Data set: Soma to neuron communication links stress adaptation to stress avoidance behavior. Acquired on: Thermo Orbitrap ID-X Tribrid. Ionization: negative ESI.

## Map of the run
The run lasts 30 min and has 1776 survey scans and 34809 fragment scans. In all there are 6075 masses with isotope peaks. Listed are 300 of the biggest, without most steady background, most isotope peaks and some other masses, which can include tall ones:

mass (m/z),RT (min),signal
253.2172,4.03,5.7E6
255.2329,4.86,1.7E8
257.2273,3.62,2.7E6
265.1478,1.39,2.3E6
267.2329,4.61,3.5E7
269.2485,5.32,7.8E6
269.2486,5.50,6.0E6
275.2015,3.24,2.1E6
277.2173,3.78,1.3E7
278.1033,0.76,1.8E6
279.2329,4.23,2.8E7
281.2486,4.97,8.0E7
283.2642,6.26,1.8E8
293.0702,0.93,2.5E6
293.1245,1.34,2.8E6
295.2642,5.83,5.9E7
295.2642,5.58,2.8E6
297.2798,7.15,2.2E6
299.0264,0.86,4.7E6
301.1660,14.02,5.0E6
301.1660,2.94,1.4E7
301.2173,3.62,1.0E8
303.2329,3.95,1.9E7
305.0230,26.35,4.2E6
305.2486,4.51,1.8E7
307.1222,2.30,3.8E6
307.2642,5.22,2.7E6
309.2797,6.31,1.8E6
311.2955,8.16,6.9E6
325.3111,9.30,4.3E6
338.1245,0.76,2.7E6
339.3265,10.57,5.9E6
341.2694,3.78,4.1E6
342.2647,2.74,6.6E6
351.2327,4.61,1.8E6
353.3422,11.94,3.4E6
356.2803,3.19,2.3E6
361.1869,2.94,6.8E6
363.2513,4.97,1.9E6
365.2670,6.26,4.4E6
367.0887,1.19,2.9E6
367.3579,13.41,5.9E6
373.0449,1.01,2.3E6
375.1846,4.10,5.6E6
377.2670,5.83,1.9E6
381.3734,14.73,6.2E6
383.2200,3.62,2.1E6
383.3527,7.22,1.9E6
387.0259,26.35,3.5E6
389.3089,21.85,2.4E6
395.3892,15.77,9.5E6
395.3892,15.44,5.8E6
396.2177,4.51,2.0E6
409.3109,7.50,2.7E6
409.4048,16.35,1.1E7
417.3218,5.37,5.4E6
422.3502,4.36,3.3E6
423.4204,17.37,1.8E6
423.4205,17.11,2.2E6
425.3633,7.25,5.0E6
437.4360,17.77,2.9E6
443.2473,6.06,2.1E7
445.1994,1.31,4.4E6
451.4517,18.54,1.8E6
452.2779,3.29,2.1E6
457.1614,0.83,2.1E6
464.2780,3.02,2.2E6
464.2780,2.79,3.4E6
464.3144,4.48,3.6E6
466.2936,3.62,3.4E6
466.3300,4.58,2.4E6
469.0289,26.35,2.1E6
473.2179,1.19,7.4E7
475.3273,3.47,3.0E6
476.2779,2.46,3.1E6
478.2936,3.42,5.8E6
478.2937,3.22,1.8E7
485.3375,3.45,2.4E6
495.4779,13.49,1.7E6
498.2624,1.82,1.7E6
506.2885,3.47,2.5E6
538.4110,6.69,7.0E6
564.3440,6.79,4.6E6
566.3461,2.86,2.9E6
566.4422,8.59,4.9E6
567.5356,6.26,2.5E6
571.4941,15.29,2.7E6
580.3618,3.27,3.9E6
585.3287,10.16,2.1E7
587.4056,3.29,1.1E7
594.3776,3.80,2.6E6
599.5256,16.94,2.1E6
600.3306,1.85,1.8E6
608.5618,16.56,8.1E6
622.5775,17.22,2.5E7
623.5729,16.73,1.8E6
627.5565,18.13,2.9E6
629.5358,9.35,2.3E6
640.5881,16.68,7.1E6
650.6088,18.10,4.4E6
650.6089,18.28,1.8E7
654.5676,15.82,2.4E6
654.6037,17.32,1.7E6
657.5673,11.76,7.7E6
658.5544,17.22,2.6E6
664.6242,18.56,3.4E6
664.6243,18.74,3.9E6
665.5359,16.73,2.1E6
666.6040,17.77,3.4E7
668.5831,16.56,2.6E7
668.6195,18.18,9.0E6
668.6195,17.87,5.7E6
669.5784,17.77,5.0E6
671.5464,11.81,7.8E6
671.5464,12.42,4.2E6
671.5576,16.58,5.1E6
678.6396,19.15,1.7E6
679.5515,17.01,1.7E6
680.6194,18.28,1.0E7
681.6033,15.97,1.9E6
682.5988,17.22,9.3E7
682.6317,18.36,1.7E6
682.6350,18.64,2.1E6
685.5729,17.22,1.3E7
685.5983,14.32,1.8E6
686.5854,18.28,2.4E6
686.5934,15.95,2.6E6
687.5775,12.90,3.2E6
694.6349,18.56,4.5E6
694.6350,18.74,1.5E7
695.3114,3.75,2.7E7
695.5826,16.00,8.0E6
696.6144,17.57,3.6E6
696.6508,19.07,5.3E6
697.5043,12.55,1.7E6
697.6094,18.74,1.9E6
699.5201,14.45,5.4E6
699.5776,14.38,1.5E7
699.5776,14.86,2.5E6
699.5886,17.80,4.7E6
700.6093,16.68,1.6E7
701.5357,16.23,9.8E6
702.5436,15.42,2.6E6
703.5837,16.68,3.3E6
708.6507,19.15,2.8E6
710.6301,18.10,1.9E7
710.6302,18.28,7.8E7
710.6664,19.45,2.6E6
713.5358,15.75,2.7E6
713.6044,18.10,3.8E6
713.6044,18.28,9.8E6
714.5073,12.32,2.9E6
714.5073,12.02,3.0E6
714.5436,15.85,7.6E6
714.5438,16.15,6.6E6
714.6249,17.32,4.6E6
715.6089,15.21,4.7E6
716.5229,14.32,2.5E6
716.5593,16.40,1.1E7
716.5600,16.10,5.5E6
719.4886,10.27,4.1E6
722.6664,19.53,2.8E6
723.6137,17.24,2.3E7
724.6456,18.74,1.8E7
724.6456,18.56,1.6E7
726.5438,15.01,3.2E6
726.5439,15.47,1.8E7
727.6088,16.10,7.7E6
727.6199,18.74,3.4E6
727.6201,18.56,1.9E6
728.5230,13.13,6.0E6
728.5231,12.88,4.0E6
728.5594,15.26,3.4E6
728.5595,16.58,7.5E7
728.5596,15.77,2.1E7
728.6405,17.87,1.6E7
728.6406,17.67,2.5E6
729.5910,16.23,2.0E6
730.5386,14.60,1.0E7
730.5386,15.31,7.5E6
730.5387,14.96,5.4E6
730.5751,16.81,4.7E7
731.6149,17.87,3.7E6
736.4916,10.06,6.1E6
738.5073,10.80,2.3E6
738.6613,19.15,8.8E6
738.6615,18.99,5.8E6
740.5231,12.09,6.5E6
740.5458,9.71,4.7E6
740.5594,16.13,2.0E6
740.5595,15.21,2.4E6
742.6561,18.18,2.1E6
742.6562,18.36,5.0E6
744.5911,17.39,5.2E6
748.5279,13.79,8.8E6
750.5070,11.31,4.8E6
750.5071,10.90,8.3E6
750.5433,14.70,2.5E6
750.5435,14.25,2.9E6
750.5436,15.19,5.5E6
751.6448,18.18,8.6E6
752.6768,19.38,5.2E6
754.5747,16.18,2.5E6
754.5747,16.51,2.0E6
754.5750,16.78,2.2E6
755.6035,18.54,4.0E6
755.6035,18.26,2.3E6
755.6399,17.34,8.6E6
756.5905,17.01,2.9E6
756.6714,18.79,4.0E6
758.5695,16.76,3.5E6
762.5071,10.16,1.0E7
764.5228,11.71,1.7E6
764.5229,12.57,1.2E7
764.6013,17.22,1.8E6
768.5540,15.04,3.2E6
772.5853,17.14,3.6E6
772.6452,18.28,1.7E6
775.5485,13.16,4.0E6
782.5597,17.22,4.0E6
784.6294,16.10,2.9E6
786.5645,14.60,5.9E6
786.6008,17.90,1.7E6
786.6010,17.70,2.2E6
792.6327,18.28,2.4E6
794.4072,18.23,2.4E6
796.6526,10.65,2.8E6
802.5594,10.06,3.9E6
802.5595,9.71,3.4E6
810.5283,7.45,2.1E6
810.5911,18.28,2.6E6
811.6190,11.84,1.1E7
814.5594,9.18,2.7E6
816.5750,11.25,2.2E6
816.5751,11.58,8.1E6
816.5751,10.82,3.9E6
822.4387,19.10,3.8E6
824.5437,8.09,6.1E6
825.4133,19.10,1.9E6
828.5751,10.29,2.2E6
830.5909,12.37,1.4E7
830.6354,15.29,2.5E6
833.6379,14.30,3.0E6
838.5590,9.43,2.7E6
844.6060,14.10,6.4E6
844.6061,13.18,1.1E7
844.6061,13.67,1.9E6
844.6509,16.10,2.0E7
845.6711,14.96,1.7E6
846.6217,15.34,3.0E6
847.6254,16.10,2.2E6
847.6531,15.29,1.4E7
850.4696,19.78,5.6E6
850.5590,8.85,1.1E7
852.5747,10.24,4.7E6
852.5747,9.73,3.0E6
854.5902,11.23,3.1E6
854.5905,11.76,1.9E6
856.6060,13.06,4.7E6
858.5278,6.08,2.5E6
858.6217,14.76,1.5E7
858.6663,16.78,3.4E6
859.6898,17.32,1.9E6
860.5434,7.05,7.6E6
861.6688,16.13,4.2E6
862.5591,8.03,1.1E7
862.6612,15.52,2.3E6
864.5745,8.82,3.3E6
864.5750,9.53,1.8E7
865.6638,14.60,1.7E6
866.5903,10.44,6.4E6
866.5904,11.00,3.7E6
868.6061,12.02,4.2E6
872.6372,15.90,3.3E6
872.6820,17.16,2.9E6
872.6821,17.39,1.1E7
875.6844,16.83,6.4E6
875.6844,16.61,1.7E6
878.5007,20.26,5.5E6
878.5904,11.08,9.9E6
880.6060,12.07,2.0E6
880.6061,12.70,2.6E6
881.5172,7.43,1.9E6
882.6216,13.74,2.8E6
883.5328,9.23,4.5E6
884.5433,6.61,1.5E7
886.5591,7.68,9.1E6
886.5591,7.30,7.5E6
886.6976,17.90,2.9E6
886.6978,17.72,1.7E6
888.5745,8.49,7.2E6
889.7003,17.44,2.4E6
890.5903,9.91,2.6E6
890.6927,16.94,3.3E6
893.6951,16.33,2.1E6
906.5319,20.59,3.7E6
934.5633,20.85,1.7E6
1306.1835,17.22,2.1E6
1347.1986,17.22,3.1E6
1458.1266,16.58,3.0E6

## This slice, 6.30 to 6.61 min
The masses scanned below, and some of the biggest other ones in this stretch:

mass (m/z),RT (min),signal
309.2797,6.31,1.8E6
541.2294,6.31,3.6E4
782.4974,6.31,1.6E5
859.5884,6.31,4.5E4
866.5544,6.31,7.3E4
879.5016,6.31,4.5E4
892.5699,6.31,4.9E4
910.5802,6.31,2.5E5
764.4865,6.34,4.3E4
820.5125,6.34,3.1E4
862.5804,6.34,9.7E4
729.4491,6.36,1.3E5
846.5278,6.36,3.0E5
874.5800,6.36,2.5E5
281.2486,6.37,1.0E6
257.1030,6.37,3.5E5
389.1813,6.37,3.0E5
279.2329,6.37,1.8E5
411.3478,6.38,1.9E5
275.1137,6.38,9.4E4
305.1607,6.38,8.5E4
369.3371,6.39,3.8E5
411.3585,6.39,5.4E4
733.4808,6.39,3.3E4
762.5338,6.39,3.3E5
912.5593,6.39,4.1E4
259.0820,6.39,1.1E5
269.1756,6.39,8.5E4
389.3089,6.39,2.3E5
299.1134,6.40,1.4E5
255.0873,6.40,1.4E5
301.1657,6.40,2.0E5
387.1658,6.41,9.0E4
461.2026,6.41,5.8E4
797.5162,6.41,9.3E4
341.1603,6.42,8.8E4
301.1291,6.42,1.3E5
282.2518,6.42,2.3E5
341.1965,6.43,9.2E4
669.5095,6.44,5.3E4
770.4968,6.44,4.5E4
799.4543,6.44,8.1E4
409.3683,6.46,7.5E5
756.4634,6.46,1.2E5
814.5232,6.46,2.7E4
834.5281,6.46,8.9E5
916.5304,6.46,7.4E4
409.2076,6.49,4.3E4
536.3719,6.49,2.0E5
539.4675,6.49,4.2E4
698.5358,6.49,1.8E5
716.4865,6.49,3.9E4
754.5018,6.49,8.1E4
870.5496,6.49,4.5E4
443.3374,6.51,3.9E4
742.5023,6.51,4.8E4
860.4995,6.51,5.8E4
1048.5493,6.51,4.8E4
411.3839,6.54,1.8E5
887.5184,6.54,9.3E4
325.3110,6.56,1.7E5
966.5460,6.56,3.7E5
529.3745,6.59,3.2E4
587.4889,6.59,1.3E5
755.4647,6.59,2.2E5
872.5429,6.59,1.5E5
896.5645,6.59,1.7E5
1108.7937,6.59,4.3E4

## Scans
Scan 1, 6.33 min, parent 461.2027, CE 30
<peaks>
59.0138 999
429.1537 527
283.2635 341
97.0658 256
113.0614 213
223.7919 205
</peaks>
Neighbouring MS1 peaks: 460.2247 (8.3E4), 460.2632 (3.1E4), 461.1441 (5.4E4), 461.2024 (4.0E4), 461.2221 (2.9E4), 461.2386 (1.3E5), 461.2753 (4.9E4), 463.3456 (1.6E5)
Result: The ion is C21H33O11-. This scan alone may not settle the call. The spectrum may be mixed.
Peak assignments: 113.0614 = C6H9O2- | 97.0658 = C6H9O- | 59.0138 = C2H3O2-

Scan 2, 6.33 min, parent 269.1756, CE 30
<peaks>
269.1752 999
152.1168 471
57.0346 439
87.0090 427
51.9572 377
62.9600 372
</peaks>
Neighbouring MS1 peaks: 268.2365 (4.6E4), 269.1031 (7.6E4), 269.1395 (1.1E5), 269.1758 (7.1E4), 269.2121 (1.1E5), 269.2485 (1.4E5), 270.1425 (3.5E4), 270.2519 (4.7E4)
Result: Ion formula probably C15H25O4-. The spectrum may be mixed.

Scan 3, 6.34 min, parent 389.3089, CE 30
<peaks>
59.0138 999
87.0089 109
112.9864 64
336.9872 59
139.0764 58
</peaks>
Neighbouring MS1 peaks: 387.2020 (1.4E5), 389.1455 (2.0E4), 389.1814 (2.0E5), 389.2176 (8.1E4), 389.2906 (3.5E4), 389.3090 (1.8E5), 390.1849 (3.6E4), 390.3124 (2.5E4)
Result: Tentative formulas, best first: C22H45O3S-, score 0.33. The spectrum may be mixed.

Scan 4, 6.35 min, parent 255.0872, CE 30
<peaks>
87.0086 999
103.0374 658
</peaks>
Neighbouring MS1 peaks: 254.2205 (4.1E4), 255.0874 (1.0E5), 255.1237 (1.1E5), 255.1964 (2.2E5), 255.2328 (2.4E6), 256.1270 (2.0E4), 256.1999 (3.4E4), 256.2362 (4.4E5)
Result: The ion is C12H15O6-. This scan alone may not settle the call. The spectrum may be mixed.
Peak assignments: 87.0086 = C3H3O3-

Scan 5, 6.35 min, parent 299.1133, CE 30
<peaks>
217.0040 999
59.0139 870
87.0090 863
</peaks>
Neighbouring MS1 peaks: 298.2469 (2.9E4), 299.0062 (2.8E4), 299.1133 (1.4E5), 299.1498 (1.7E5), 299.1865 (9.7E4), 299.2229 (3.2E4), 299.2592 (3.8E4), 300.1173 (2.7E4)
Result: Ion formula probably C14H19O7-. The spectrum may be mixed.
Peak assignments: 87.0090 = C3H3O3- | 59.0139 = C2H3O2-

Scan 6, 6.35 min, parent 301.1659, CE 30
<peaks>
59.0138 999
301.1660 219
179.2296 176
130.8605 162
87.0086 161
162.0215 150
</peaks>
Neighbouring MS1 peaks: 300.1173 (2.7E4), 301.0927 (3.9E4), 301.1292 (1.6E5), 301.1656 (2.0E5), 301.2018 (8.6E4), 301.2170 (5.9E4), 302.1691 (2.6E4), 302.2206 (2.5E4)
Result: Ion formula probably C15H25O6-. The spectrum may be mixed.
Peak assignments: 301.1660 = C15H25O6- precursor | 87.0086 = C3H3O3- | 59.0138 = C2H3O2-

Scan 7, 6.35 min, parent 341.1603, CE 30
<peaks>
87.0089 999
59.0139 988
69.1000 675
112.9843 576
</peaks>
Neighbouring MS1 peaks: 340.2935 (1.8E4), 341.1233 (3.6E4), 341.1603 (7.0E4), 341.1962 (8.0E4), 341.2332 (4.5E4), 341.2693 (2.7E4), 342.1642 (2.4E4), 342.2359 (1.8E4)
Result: Ion formula probably C17H25O7-. The spectrum may be mixed.
Peak assignments: 87.0089 = C3H3O3- | 59.0139 = C2H3O2-

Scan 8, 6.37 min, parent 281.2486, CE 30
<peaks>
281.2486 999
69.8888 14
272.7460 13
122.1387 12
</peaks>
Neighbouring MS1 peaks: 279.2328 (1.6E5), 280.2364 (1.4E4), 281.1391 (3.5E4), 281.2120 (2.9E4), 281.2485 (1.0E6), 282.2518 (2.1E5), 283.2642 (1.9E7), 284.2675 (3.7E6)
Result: Ion formula probably C18H33O2-. This scan alone may not settle the call.

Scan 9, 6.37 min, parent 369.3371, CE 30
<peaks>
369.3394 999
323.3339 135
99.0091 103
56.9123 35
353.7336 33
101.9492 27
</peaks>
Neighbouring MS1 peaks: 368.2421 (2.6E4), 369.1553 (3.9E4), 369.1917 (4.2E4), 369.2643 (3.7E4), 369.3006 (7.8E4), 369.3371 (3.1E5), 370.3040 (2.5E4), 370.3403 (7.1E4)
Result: Ion formula probably C23H45O3-. This scan alone may not settle the call.

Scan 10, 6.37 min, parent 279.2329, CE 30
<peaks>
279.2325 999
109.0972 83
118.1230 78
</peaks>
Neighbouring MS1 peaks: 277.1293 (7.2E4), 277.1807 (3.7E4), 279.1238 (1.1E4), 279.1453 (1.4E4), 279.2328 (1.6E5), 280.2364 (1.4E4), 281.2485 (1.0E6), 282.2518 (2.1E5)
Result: Ion formula probably C18H31O2-. May be an in-source fragment.

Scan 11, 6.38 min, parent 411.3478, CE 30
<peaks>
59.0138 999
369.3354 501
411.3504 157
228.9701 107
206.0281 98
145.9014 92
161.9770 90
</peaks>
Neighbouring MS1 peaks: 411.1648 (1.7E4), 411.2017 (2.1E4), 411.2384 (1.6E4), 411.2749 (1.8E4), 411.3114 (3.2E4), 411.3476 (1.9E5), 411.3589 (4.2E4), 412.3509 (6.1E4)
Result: The ion is C25H47O4-. This scan alone may not settle the call.
Peak assignments: 411.3504 = C25H47O4- precursor | 59.0138 = C2H3O2-

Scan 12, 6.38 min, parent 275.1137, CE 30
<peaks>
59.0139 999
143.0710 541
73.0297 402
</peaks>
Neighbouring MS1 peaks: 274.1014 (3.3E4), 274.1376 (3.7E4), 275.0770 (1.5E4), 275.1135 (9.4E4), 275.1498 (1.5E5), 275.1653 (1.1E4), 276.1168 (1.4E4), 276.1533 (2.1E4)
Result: Ion formula probably C12H19O7-. The spectrum may be mixed.
Peak assignments: 143.0710 = C7H11O3- | 73.0297 = C3H5O2- | 59.0139 = C2H3O2-

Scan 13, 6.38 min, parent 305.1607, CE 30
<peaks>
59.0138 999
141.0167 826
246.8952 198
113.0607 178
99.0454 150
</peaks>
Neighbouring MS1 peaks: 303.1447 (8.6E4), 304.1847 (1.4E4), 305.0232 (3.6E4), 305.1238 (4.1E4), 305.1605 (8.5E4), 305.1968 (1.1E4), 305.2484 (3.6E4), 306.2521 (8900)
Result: Ion formula probably C14H25O7-. This scan alone may not settle the call. The spectrum may be mixed.
Peak assignments: 113.0607 = C6H9O2- | 99.0454 = C5H7O2- | 59.0138 = C2H3O2-

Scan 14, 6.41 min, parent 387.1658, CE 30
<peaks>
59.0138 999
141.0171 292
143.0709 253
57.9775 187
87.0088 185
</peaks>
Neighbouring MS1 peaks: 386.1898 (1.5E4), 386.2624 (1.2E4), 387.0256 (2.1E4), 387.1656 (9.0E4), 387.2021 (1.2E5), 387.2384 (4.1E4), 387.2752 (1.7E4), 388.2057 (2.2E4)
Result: Ion formula probably C18H27O9-. The spectrum may be mixed.
Peak assignments: 143.0709 = C7H11O3- | 87.0088 = C3H3O3- | 59.0138 = C2H3O2-

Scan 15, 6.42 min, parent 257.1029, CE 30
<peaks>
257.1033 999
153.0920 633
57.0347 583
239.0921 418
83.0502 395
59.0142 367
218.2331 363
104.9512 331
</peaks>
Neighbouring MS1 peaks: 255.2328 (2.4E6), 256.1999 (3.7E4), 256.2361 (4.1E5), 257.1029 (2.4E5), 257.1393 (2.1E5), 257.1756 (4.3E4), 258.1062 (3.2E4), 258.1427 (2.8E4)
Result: The ion is C12H17O6-.
Peak assignments: 257.1033 = C12H17O6- precursor | 239.0921 = C12H15O5- | 153.0920 = C9H13O2- | 83.0502 = C5H7O- | 59.0142 = C2H3O2- | 57.0347 = C3H5O-

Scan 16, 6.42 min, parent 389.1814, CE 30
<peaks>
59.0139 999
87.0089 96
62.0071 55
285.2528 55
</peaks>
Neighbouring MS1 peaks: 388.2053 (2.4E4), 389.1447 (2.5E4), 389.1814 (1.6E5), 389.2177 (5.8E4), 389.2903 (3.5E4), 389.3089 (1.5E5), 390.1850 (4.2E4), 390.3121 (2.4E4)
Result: The ion is C18H29O9-.
Peak assignments: 87.0089 = C3H3O3- | 59.0139 = C2H3O2-

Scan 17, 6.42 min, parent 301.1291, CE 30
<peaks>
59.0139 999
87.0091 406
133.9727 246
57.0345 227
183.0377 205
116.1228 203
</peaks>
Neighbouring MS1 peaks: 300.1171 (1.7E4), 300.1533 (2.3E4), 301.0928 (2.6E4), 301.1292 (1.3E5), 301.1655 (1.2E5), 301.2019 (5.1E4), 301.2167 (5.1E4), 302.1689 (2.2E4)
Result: The ion is C14H21O7-.
Peak assignments: 87.0091 = C3H3O3- | 59.0139 = C2H3O2- | 57.0345 = C3H5O-

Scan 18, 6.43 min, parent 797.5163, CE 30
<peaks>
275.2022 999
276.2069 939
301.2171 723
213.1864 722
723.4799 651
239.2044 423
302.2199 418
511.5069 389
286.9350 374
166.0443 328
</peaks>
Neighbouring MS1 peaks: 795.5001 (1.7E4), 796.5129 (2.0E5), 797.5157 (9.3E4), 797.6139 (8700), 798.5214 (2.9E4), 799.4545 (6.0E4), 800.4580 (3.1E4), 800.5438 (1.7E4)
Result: Ion formula probably C43H75NO10P-. The selected precursor is its M+1 isotope peak.

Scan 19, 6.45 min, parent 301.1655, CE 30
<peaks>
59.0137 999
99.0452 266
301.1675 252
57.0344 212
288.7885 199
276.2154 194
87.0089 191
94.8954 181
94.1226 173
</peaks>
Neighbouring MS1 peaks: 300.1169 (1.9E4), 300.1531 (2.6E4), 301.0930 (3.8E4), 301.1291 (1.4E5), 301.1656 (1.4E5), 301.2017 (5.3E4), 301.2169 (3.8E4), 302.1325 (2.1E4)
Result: The ion is C15H25O6-.
Peak assignments: 301.1675 = C15H25O6- precursor | 99.0452 = C5H7O2- | 87.0089 = C3H3O3- | 59.0137 = C2H3O2- | 57.0344 = C3H5O-

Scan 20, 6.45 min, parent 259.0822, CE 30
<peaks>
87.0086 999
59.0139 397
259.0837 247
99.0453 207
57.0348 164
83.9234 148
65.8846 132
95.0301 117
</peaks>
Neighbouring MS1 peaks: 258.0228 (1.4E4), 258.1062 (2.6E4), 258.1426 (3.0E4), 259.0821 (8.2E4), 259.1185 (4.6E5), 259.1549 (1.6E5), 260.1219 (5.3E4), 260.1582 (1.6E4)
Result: The ion is C11H15O7-.
Peak assignments: 259.0837 = C11H15O7- precursor | 99.0453 = C5H7O2- | 87.0086 = C3H3O3- | 59.0139 = C2H3O2- | 57.0348 = C3H5O-

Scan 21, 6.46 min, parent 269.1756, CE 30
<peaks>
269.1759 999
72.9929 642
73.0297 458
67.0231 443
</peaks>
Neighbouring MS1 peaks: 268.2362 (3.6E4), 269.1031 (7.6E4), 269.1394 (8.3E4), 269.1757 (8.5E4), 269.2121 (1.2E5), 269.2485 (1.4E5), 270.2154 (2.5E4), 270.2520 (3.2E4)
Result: The ion is C15H25O4-.
Peak assignments: 269.1759 = C15H25O4- precursor | 73.0297 = C3H5O2- | 72.9929 = C2HO3-

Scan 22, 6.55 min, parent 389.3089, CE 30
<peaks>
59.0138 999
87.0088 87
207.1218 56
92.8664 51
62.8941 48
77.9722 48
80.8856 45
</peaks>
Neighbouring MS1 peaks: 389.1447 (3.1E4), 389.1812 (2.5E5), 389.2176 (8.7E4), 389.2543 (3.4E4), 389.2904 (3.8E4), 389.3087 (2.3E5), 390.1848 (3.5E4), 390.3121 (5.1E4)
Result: Tentative formulas, best first: C22H45O3S-, score 0.40. The spectrum may be mixed.

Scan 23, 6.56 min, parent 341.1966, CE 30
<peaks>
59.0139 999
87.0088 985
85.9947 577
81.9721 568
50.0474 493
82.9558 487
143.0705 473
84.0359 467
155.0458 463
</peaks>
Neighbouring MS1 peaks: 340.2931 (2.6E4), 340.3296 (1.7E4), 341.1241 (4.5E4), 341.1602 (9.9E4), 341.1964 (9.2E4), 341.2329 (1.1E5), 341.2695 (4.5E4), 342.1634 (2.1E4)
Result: The ion is C18H29O6-. This scan alone may not settle the call. The spectrum may be mixed.

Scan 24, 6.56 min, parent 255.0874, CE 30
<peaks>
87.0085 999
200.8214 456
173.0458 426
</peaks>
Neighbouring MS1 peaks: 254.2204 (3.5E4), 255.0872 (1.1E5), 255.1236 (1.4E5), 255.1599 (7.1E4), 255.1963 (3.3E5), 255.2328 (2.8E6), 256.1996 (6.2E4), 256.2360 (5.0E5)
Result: Ion formula probably C12H15O6-. The spectrum may be mixed.
Peak assignments: 173.0458 = C7H9O5- | 87.0085 = C3H3O3-

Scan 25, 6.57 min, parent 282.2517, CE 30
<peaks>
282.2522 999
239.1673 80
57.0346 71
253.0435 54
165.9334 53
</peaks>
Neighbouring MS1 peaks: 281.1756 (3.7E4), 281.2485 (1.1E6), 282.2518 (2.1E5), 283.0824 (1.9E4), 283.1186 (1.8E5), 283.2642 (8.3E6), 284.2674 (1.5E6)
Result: The ion is C18H33O2-. The selected precursor is its M+1 isotope peak.

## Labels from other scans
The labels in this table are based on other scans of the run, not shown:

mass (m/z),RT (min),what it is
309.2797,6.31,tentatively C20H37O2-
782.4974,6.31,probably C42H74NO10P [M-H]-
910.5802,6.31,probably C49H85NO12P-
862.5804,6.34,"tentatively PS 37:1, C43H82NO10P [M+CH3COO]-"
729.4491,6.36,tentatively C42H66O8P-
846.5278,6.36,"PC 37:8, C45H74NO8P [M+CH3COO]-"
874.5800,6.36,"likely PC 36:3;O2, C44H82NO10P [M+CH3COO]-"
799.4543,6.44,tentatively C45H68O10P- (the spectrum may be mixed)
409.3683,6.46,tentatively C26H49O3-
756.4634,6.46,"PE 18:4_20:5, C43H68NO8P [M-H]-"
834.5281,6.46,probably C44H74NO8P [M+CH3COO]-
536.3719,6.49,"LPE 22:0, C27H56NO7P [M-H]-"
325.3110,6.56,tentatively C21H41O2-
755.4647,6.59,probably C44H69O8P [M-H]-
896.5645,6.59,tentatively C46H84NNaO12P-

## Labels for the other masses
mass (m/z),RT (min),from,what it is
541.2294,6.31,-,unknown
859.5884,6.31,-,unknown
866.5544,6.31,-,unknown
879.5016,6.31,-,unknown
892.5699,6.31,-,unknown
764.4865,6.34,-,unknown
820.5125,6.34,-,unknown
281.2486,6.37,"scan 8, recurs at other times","tentatively C18H33O2- (perhaps background, or a peak's tail)"
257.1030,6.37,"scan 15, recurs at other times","C12H17O6- (perhaps background, or a peak's tail)"
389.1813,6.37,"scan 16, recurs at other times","C18H29O9- (perhaps background, or a peak's tail)"
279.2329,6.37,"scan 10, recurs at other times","tentatively C18H31O2- (perhaps background, or a peak's tail)"
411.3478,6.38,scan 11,probably C25H47O4-
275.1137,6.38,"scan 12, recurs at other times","tentatively C12H19O7- (the spectrum may be mixed) (perhaps background, or a peak's tail)"
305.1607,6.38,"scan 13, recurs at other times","tentatively C14H25O7- (the spectrum may be mixed) (perhaps background, or a peak's tail)"
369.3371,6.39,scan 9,tentatively C23H45O3-
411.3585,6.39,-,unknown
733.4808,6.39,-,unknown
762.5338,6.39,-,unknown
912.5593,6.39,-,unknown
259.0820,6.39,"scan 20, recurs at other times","C11H15O7- (perhaps background, or a peak's tail)"
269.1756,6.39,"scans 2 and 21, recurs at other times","tentatively C15H25O4- (the spectrum may be mixed) (perhaps background, or a peak's tail)"
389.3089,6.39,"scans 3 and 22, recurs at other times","unknown (perhaps background, or a peak's tail)"
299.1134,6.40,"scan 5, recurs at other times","tentatively C14H19O7- (the spectrum may be mixed) (perhaps background, or a peak's tail)"
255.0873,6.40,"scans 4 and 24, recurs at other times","probably C12H15O6- (the spectrum may be mixed) (perhaps background, or a peak's tail)"
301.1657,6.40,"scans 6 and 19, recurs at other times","tentatively C15H25O6- (the spectrum may be mixed) (perhaps background, or a peak's tail)"
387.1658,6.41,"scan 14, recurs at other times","tentatively C18H27O9- (the spectrum may be mixed) (perhaps background, or a peak's tail)"
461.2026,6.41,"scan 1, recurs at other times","probably C21H33O11- (the spectrum may be mixed) (perhaps background, or a peak's tail)"
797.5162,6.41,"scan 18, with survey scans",probably an isotope peak of 796.5126
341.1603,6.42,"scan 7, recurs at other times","tentatively C17H25O7- (the spectrum may be mixed) (perhaps background, or a peak's tail)"
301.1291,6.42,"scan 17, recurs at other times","C14H21O7- (perhaps background, or a peak's tail)"
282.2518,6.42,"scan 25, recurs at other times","perhaps an isotope peak of C18H33O2- (perhaps background, or a peak's tail)"
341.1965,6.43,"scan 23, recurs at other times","probably C18H29O6- (the spectrum may be mixed) (perhaps background, or a peak's tail)"
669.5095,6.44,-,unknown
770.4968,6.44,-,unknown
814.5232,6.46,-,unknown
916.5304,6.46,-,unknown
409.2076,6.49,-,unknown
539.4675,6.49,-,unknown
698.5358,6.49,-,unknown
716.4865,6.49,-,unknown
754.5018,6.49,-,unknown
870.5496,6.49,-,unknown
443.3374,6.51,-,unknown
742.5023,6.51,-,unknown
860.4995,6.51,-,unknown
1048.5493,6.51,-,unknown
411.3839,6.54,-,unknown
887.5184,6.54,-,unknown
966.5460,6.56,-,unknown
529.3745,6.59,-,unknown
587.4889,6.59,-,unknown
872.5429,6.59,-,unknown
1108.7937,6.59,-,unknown